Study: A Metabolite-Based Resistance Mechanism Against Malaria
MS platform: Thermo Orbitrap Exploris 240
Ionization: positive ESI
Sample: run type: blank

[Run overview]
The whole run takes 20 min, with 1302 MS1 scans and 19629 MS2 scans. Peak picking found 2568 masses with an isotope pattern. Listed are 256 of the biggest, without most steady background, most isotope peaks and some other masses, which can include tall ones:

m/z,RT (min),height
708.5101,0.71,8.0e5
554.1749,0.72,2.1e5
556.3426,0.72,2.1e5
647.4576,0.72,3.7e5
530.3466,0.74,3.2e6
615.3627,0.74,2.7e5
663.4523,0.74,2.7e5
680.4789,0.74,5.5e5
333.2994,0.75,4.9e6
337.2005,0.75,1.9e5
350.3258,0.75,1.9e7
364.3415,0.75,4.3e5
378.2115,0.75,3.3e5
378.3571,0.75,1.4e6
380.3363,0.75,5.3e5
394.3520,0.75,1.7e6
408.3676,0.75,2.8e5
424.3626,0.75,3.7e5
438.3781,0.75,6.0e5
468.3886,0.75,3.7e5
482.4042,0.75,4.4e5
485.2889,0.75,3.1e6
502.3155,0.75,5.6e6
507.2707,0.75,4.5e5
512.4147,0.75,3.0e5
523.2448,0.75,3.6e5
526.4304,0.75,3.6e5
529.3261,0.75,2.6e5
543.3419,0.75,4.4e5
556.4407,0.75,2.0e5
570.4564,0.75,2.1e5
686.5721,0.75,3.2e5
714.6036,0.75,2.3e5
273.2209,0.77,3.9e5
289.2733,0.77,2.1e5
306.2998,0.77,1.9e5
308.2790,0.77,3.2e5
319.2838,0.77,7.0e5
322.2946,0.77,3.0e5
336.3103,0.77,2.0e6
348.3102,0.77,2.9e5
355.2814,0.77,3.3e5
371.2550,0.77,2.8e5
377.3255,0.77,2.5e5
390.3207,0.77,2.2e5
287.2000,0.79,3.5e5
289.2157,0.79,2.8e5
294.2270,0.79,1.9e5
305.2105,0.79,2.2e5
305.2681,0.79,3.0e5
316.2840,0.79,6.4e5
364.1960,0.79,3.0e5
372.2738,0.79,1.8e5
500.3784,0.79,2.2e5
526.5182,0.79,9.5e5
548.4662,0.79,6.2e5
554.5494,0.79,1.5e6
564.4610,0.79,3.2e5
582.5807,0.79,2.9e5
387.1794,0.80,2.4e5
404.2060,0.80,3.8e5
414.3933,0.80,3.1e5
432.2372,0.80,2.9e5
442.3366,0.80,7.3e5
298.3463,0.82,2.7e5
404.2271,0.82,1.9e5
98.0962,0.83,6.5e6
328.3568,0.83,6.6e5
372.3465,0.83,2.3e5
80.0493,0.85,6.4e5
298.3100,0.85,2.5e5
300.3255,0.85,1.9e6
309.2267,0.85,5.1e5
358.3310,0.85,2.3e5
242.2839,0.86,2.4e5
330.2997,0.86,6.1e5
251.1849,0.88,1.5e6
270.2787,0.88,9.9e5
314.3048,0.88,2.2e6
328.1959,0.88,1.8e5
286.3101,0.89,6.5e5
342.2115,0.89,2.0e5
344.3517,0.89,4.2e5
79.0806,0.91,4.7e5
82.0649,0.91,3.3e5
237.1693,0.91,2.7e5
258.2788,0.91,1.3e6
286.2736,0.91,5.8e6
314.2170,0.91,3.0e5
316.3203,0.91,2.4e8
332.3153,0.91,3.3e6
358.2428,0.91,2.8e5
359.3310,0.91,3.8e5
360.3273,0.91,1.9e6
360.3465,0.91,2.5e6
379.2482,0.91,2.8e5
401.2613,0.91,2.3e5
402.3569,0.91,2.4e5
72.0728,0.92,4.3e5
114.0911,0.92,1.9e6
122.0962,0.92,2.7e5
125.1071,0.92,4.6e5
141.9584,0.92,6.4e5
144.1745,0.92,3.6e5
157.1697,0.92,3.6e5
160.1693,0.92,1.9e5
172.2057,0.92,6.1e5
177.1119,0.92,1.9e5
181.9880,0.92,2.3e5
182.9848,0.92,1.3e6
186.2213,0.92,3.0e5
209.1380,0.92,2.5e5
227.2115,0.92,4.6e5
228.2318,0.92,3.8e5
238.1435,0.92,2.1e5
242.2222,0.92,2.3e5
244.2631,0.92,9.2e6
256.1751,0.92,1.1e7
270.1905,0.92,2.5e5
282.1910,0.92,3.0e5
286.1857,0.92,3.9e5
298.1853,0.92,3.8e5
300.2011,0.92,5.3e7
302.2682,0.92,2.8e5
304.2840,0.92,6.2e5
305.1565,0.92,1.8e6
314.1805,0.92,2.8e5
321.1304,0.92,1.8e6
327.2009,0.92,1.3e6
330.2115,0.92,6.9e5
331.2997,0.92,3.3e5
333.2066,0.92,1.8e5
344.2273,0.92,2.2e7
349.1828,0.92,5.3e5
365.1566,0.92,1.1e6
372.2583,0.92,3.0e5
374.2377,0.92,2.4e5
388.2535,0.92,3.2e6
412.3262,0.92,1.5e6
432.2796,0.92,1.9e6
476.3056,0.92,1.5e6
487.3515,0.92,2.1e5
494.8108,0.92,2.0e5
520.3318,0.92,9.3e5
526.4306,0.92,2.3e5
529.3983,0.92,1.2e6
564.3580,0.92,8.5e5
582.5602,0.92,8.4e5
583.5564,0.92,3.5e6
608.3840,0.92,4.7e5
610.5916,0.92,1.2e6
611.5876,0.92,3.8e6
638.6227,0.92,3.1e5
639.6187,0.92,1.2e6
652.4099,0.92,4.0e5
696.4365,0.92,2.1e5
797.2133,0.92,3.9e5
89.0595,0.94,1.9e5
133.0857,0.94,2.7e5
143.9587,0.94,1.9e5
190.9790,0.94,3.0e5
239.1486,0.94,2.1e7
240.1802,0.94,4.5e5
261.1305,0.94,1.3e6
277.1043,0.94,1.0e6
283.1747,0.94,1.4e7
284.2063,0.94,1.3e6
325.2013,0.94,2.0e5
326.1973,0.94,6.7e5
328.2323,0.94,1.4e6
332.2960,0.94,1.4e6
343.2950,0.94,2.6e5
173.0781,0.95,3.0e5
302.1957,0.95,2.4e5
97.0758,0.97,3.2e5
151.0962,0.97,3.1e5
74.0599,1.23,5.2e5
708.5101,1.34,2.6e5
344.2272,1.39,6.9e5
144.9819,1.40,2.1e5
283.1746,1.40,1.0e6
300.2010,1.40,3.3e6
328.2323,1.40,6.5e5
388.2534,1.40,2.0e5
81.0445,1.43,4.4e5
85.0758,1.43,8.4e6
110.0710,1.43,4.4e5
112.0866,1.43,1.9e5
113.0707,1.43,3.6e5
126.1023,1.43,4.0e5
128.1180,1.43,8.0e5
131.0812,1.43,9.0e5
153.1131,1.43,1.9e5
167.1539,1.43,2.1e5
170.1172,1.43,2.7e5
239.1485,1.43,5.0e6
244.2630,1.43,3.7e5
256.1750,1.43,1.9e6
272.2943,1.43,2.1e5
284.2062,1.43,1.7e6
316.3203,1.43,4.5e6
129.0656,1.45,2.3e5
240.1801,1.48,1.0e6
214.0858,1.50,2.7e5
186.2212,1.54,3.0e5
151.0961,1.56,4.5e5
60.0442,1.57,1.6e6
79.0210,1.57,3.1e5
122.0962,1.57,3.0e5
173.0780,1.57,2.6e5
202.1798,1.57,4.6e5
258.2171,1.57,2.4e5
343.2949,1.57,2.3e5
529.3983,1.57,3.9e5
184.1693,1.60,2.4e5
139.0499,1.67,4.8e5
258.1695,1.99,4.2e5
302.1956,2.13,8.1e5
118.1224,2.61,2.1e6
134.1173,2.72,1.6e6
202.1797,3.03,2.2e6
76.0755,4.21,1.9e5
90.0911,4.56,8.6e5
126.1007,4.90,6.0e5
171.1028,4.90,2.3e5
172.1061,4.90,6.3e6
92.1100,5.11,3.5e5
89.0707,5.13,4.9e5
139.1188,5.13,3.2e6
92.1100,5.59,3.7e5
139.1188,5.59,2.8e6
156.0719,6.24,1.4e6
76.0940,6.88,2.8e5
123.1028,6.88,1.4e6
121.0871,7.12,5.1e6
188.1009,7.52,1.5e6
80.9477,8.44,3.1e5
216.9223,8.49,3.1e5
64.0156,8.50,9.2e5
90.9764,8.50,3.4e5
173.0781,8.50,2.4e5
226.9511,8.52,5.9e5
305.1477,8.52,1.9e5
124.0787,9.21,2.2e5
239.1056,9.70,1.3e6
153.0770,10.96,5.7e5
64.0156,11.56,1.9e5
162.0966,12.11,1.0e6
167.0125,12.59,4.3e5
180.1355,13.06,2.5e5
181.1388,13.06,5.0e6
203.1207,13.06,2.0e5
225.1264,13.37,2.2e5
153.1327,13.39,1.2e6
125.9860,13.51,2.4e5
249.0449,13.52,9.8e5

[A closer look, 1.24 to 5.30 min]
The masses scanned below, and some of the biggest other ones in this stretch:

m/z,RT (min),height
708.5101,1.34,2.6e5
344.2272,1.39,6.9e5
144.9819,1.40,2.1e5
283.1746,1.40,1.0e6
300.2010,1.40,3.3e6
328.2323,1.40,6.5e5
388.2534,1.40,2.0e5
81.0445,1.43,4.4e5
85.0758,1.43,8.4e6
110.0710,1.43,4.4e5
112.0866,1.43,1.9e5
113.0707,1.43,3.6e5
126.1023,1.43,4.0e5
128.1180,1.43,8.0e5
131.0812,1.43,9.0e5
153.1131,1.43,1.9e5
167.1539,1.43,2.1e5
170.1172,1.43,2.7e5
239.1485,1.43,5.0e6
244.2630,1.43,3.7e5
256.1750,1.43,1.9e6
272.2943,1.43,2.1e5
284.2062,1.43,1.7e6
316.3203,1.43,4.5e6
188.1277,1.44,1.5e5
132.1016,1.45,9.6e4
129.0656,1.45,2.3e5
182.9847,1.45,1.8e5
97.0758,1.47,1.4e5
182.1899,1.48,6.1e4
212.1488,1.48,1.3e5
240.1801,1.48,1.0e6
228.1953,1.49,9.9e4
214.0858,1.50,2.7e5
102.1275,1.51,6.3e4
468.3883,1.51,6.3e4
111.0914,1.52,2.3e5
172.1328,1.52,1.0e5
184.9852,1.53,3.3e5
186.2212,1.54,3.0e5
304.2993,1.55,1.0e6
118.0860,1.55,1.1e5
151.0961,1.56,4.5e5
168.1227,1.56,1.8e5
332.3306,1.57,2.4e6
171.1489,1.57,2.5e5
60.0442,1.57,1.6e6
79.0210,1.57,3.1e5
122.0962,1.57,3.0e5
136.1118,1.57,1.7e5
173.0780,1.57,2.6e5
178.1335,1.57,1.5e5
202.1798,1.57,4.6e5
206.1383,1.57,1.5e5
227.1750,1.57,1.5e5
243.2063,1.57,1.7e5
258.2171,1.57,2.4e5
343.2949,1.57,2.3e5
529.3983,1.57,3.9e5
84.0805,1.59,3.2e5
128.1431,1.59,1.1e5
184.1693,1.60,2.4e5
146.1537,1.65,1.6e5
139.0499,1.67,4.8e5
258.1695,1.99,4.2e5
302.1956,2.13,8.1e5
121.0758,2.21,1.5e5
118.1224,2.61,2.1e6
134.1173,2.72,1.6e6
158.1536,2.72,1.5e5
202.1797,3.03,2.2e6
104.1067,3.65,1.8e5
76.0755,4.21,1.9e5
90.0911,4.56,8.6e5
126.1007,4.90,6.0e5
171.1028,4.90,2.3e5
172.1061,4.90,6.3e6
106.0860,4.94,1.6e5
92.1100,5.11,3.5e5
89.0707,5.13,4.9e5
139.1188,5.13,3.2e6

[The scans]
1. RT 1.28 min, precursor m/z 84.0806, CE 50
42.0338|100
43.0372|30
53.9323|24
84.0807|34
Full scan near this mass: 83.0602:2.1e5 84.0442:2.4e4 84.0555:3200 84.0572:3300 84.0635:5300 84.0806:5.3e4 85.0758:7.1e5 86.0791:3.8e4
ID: Ion formula C5H10N+; adduct and structure open. Possibly formed in the source. (p = 1.00).
Annotated peaks: 84.0807: precursor | 42.0338: C2H4N+ (C3H6 lost)

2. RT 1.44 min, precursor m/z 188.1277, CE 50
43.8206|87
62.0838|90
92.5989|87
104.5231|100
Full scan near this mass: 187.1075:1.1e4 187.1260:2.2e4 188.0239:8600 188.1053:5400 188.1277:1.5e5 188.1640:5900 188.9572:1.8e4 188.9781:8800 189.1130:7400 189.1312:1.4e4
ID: Ion formula C9H18NO3+; adduct and structure open. This ion alone may not settle the call. Much of the strong signal is not assigned to this ion.

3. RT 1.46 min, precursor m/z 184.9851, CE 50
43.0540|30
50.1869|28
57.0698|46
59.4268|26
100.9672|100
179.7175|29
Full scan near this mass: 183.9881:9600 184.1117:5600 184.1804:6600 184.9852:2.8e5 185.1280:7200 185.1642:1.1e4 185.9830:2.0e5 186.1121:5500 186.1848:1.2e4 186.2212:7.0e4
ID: Likely inorganic or metal-containing ion. This scan alone may not settle the call. (p = 0.78)

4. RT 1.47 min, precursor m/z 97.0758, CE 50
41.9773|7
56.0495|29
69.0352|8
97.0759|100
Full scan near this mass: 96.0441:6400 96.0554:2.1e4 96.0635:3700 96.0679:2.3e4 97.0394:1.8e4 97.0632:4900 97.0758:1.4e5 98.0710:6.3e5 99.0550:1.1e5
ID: Ion formula C5H9N2+; adduct and structure open. This scan alone may not settle the call. (p = 0.98).
Annotated peaks: 97.0759: precursor | 56.0495: C3H6N+ (C2H3N lost)

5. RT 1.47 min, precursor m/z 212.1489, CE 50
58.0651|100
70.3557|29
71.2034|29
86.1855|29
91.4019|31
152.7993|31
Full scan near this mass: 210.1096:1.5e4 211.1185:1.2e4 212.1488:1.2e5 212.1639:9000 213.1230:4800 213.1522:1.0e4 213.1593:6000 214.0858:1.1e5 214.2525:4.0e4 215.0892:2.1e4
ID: Tentative composition C8H22NO5+. This scan alone may not settle the call.

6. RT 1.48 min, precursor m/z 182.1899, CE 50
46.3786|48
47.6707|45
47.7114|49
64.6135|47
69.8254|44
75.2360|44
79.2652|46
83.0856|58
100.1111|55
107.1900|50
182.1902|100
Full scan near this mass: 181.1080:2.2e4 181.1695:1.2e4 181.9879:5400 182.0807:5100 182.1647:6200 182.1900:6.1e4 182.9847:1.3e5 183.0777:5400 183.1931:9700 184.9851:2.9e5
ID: Ion formula C12H24N+; adduct and structure open. Much of the strong signal is not assigned to this ion.

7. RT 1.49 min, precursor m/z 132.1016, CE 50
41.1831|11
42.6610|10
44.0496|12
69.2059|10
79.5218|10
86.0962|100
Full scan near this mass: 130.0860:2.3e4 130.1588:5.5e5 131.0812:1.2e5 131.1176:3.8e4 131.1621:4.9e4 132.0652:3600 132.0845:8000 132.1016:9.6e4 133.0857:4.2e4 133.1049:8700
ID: Ion C6H14NO2+, likely [M+H]+ of C6H13NO2; structure open. (p = 0.78). Class: Carboxylic acids and derivatives. This scan alone may not settle the call.
Annotated peaks: 86.0962: C5H12N+ (CH2O2 lost) | 44.0496: C2H6N+ (C4H8O2 lost)

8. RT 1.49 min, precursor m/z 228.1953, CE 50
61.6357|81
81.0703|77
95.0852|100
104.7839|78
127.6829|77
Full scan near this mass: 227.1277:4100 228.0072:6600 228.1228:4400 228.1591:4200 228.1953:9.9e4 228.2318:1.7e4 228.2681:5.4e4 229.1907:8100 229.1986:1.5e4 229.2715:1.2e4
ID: Ion formula C13H26NO2+; adduct and structure open.

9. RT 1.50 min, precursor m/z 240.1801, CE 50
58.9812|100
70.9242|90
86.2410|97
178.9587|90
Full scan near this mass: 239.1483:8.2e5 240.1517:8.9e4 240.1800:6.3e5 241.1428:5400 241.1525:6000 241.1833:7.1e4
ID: Tentative composition C10H26NO5+. This scan alone may not settle the call. Much of the strong signal is not assigned to this ion.

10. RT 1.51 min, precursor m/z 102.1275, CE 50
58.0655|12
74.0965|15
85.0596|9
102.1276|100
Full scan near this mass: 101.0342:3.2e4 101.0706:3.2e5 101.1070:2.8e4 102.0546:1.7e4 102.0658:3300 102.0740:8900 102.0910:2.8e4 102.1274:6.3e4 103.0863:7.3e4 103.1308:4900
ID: Ion formula C6H16N+; adduct and structure open. (p = 1.00). Class: Organonitrogen compounds.
Annotated peaks: 102.1276: precursor | 74.0965: C4H12N+ (C2H4 lost) | 58.0655: C3H8N+ (C3H8 lost)
Chance of each structure for C6H15N [M+H]+: Triethylamine, CCN(CC)CC: 0.30 | hexylamine, CCCCCCN: 0.15 | other: 0.55

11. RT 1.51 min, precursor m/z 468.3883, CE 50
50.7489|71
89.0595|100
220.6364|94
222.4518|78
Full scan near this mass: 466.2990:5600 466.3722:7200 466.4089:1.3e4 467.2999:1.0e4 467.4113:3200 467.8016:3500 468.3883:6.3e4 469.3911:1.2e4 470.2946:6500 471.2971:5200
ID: Ion formula C24H54NO7+; adduct and structure open. This scan alone may not settle the call. Much of the strong signal is not assigned to this ion.

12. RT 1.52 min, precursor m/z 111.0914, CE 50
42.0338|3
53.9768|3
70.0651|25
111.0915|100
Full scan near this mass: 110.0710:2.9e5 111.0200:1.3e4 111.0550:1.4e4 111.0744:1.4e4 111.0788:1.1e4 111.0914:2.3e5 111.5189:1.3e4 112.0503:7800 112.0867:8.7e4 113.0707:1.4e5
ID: Ion formula C6H11N2+; adduct and structure open. (p = 0.98).
Annotated peaks: 111.0915: precursor | 70.0651: C4H8N+ (C2H3N lost) | 42.0338: C2H4N+ (C4H7N lost)

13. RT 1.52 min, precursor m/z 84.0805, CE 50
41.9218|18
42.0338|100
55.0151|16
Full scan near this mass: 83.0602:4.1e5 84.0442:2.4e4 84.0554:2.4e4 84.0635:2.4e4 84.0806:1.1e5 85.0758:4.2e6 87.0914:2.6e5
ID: Ion formula C5H10N+; adduct and structure open. Possibly formed in the source. (p = 1.00).
Annotated peaks: 42.0338: C2H4N+ (C3H6 lost)

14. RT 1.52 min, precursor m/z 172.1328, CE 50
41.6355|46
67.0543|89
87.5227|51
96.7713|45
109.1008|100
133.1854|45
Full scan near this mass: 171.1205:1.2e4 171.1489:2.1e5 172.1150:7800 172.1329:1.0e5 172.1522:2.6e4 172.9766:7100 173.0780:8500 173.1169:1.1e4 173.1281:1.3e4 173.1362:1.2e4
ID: Ion formula C9H18NO2+; adduct and structure open. (p = 1.00).
Annotated peaks: 109.1008: C8H13+ (CH5NO2 lost) | 67.0543: C5H7+ (C4H11NO2 lost)

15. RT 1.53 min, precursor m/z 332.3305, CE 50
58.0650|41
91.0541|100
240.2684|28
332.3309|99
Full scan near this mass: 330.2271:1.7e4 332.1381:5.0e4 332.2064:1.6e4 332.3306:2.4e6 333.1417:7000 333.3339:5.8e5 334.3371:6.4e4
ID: [M]+ of C23H42N: Benzyl-dimethyl-tetradecylammonium, CCCCCCCCCCCCCC[N+](C)(C)Cc1ccccc1, or an isomer much like it. (p = 0.97). Class: Benzene and substituted derivatives.
Annotated peaks: 332.3309: precursor | 240.2684: C16H34N+ (C7H8 lost) | 91.0541: C7H7+ | 58.0650: C3H8N+

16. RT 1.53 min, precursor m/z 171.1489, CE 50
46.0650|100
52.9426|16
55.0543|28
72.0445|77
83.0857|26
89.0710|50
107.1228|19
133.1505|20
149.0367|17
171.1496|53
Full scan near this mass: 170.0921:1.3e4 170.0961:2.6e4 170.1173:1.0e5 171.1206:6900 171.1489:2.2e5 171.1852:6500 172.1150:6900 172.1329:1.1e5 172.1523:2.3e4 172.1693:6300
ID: [M+H]+ of C9H18N2O: 3-Cyclohexyl-1,1-dimethylurea, CN(C)C(=O)NC1CCCCC1, or an isomer much like it. (p = 0.94). Class: Organic carbonic acids and derivatives.
Annotated peaks: 171.1496: precursor | 89.0710: C3H9N2O+ (C6H10 lost) | 83.0857: C6H11+ (C3H8N2O lost) | 72.0445: C3H6NO+ (C6H13N lost) | 55.0543: C4H7+ (C5H12N2O lost) | 46.0650: C2H8N+ (C7H11NO lost)
Chance of each structure for C9H18N2O [M+H]+: 3-Cyclohexyl-1,1-dimethylurea, CN(C)C(=O)NC1CCCCC1: 0.45 | other: 0.55

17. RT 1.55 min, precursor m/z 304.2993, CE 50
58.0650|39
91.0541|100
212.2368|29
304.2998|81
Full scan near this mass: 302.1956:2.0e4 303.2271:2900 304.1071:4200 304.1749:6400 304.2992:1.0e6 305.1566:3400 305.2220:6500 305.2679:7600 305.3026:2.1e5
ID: [M]+ of C21H38N: Benzododecinium, CCCCCCCCCCCC[N+](C)(C)Cc1ccccc1, or an isomer much like it. (p = 0.97). Class: Benzene and substituted derivatives.
Annotated peaks: 304.2998: precursor | 212.2368: C14H30N+ (C7H8 lost) | 91.0541: C7H7+ | 58.0650: C3H8N+

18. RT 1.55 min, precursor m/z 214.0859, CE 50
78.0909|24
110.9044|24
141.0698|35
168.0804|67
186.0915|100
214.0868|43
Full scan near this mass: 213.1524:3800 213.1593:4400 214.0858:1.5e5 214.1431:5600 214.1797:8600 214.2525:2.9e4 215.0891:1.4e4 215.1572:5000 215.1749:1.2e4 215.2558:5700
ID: Ion C13H12NO2+, likely [M+H]+ of C13H11NO2; structure open. (p = 0.81).
Annotated peaks: 214.0868: precursor | 186.0915: C12H12NO+ (CO lost) | 168.0804: C12H10N+ (CH2O2 lost) | 141.0698: C11H9+ (C2H3NO2 lost)

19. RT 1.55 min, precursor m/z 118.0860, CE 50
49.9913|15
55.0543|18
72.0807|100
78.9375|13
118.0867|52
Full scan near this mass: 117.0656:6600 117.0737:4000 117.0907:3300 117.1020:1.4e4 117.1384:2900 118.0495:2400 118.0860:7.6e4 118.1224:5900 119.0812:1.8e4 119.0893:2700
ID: Ion formula C5H12NO2+; adduct and structure open. (p = 1.00). Class: Carboxylic acids and derivatives.
Annotated peaks: 118.0867: precursor | 72.0807: C4H10N+ (CH2O2 lost) | 55.0543: C4H7+ (CH5NO2 lost)

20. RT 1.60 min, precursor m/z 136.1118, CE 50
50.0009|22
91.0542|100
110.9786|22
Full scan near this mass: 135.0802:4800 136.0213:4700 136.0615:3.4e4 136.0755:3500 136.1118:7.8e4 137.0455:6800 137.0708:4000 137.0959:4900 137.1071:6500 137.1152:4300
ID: Ion formula C9H14N+; adduct and structure open. (p = 1.00).
Annotated peaks: 91.0542: C7H7+ (C2H7N lost)

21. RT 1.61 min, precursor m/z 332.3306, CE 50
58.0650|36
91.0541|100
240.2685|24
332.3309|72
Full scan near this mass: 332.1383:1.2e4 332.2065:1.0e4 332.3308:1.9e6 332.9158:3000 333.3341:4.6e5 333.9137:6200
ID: [M]+ of C23H42N: Benzyl-dimethyl-tetradecylammonium, CCCCCCCCCCCCCC[N+](C)(C)Cc1ccccc1, or an isomer much like it. (p = 0.97). Class: Benzene and substituted derivatives.
Annotated peaks: 332.3309: precursor | 240.2685: C16H34N+ (C7H8 lost) | 91.0541: C7H7+ | 58.0650: C3H8N+

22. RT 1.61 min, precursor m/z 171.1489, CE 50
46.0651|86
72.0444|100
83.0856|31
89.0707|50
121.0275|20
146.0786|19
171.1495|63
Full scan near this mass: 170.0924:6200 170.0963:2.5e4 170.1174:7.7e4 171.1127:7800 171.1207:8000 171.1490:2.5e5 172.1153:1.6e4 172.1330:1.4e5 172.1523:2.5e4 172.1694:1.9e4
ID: Best structure, with high confidence: 3-Cyclohexyl-1,1-dimethylurea, CN(C)C(=O)NC1CCCCC1 (C9H18N2O, [M+H]+). (p = 0.90). Class: Organic carbonic acids and derivatives.
Annotated peaks: 171.1495: precursor | 89.0707: C3H9N2O+ (C6H10 lost) | 83.0856: C6H11+ (C3H8N2O lost) | 72.0444: C3H6NO+ (C6H13N lost) | 46.0651: C2H8N+ (C7H11NO lost)
Chance of each structure for C9H18N2O [M+H]+: 3-Cyclohexyl-1,1-dimethylurea, CN(C)C(=O)NC1CCCCC1: 0.90 | other: 0.10

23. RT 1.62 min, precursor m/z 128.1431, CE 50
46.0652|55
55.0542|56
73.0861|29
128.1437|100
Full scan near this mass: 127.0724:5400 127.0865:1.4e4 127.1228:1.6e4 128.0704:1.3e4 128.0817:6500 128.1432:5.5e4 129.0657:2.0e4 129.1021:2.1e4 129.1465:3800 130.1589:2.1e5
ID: Ion formula C8H18N+; adduct and structure open. (p = 0.99).
Annotated peaks: 128.1437: precursor | 55.0542: C4H7+ (C4H11N lost) | 46.0652: C2H8N+ (C6H10 lost)

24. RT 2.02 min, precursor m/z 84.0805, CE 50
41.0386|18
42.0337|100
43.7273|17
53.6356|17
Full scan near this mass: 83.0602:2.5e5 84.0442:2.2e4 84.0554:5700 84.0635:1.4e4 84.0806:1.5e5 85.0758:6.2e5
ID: Ion formula C5H10N+; adduct and structure open. Possibly formed in the source. (p = 0.94).
Annotated peaks: 42.0337: C2H4N+ (C3H6 lost) | 41.0386: C3H5+ (C2H5N lost)

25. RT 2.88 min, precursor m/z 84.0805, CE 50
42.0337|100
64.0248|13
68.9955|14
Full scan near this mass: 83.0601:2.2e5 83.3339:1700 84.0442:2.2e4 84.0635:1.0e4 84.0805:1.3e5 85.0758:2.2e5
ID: Ion formula C5H10N+; adduct and structure open. Possibly formed in the source. (p = 0.91).
Annotated peaks: 42.0337: C2H4N+ (C3H6 lost)

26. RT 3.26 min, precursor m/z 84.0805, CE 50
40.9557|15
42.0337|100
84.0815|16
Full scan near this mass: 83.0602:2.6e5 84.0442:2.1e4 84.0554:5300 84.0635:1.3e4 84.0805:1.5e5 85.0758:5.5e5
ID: Ion formula C5H10N+; adduct and structure open. Possibly formed in the source. (p = 0.99).
Annotated peaks: 84.0815: precursor | 42.0337: C2H4N+ (C3H6 lost)

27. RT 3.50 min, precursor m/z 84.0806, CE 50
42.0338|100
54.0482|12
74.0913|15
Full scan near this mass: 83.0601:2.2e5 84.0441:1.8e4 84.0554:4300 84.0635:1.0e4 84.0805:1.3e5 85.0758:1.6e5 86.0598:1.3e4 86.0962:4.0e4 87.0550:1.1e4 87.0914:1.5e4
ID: Ion formula C5H10N+; adduct and structure open. Possibly formed in the source. (p = 1.00).
Annotated peaks: 42.0338: C2H4N+ (C3H6 lost)

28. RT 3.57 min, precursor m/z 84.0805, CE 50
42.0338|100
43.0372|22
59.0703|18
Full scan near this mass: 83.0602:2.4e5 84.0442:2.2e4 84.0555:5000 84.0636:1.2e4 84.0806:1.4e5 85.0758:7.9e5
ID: Ion formula C5H10N+; adduct and structure open. Possibly formed in the source. (p = 0.91).
Annotated peaks: 42.0338: C2H4N+ (C3H6 lost)

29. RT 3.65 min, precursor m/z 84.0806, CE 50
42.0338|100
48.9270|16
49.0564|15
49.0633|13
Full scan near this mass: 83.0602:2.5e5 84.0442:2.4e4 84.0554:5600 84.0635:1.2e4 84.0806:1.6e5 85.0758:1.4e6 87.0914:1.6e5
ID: Ion formula C5H10N+; adduct and structure open. Possibly formed in the source. (p = 1.00).
Annotated peaks: 42.0338: C2H4N+ (C3H6 lost)

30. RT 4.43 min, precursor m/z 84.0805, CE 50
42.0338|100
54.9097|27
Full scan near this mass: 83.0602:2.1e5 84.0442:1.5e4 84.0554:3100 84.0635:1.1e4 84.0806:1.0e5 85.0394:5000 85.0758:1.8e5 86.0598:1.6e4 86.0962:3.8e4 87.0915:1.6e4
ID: Ion formula C5H10N+; adduct and structure open. This scan alone may not settle the call. (p = 0.98).
Annotated peaks: 42.0338: C2H4N+ (C3H6 lost)

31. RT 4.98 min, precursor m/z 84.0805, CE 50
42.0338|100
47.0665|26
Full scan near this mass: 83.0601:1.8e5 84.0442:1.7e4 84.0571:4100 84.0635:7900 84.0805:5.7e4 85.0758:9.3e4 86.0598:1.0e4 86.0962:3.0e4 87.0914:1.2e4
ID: Ion formula C5H10N+; adduct and structure open. (p = 0.99).
Annotated peaks: 42.0338: C2H4N+ (C3H6 lost)

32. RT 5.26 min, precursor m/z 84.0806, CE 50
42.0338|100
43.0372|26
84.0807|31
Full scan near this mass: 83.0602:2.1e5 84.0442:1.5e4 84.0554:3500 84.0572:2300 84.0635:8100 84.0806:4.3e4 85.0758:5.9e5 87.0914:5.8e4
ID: Ion formula C5H10N+; adduct and structure open. Possibly formed in the source. (p = 0.98).
Annotated peaks: 84.0807: precursor | 42.0338: C2H4N+ (C3H6 lost)

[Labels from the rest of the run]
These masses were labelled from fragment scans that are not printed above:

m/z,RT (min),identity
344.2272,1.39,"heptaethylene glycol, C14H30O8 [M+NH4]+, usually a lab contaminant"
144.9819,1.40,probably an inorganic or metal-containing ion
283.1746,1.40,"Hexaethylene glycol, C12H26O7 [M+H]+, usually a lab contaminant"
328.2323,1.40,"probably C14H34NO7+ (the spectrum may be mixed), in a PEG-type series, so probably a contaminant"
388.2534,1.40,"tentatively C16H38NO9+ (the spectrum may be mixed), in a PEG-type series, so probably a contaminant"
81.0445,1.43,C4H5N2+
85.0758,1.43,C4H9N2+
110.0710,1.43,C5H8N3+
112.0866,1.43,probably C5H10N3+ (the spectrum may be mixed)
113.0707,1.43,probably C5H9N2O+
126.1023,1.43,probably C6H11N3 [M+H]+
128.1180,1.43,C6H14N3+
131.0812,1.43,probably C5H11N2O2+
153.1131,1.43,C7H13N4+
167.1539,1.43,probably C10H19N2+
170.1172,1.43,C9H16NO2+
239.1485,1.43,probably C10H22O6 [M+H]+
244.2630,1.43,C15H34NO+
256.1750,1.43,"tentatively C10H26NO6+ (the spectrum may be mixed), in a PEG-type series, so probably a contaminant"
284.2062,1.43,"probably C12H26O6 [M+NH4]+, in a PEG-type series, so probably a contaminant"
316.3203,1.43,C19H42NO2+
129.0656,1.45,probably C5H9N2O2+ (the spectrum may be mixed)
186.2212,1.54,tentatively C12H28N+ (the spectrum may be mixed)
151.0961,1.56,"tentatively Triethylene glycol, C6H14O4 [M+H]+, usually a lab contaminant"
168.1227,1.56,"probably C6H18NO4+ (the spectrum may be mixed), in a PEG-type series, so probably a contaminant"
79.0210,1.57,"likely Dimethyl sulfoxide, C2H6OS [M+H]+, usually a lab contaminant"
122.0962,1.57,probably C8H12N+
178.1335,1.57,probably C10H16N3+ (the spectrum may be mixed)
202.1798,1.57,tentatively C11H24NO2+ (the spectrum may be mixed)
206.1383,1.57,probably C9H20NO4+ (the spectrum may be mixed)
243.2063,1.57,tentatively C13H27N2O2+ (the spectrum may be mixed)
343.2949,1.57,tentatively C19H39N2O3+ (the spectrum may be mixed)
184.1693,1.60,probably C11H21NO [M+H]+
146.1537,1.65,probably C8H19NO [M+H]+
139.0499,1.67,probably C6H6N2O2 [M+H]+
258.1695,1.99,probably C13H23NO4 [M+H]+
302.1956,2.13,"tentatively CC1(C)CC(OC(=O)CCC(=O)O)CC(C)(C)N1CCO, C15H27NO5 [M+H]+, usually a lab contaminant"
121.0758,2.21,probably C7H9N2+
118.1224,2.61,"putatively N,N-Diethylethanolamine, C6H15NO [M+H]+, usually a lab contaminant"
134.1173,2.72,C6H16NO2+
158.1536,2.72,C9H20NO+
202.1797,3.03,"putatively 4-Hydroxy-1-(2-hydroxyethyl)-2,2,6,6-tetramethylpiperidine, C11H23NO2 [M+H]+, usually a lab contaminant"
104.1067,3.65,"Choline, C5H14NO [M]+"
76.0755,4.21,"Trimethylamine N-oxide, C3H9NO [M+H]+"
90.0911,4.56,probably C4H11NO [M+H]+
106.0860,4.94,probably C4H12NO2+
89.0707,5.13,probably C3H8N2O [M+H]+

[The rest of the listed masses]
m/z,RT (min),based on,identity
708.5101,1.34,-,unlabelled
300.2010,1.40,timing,"probably [M+NH4]+ of the molecule that gives 283.1746 (Hexaethylene glycol), usually a lab contaminant"
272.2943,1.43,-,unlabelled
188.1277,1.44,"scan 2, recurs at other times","probably C9H18NO3+ (the spectrum may be mixed) (perhaps background, or a peak's tail)"
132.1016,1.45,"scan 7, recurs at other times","probably C6H13NO2 [M+H]+ (perhaps background, or a peak's tail)"
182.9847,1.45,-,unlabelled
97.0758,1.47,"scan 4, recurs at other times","probably C5H9N2+ (perhaps background, or a peak's tail)"
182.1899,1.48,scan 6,probably C12H24N+ (the spectrum may be mixed)
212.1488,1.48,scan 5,"tentatively C8H22NO5+, in a PEG-type series, so probably a contaminant"
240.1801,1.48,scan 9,"tentatively C10H26NO5+ (the spectrum may be mixed), in a PEG-type series, so probably a contaminant"
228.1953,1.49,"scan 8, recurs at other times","probably C13H26NO2+ (perhaps background, or a peak's tail)"
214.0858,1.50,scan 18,probably C13H11NO2 [M+H]+
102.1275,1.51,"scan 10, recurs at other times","C6H16N+ (perhaps background, or a peak's tail)"
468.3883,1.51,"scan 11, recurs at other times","probably C24H54NO7+ (the spectrum may be mixed) (perhaps background, or a peak's tail)"
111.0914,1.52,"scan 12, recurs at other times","C6H11N2+ (perhaps background, or a peak's tail)"
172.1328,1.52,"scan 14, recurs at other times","C9H18NO2+ (perhaps background, or a peak's tail)"
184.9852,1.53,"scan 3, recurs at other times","probably an inorganic or metal-containing ion (perhaps background, or a peak's tail)"
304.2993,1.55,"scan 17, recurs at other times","Benzododecinium or an isomer, C21H38N [M]+, usually a lab contaminant (perhaps background, or a peak's tail)"
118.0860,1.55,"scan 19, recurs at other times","C5H12NO2+ (perhaps background, or a peak's tail)"
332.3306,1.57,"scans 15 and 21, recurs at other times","Benzyl-dimethyl-tetradecylammonium or an isomer, C23H42N [M]+, usually a lab contaminant (perhaps background, or a peak's tail)"
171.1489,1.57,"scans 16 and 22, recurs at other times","3-Cyclohexyl-1,1-dimethylurea or an isomer, C9H18N2O [M+H]+ (perhaps background, or a peak's tail)"
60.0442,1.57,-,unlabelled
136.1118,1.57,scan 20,C9H14N+
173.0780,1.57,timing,"probably [M+Na]+ of the molecule that gives 151.0961 (tentatively Triethylene glycol), usually a lab contaminant"
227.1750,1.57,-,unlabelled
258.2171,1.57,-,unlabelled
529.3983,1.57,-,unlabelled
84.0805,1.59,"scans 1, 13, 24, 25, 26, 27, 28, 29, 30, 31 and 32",C5H10N+
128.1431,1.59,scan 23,C8H18N+
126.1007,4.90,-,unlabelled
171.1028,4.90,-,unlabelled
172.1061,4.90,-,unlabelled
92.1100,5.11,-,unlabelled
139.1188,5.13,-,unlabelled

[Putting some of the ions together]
- At 1.40 min, 2 masses probably come from one molecule, Hexaethylene glycol (C12H26O7), usually a lab contaminant: 283.1746 [M+H]+ and 300.2010 [M+NH4]+.
- At 1.56 min, 2 masses probably come from one molecule, tentatively Triethylene glycol (C6H14O4), usually a lab contaminant: 151.0961 [M+H]+ and 173.0780 [M+Na]+.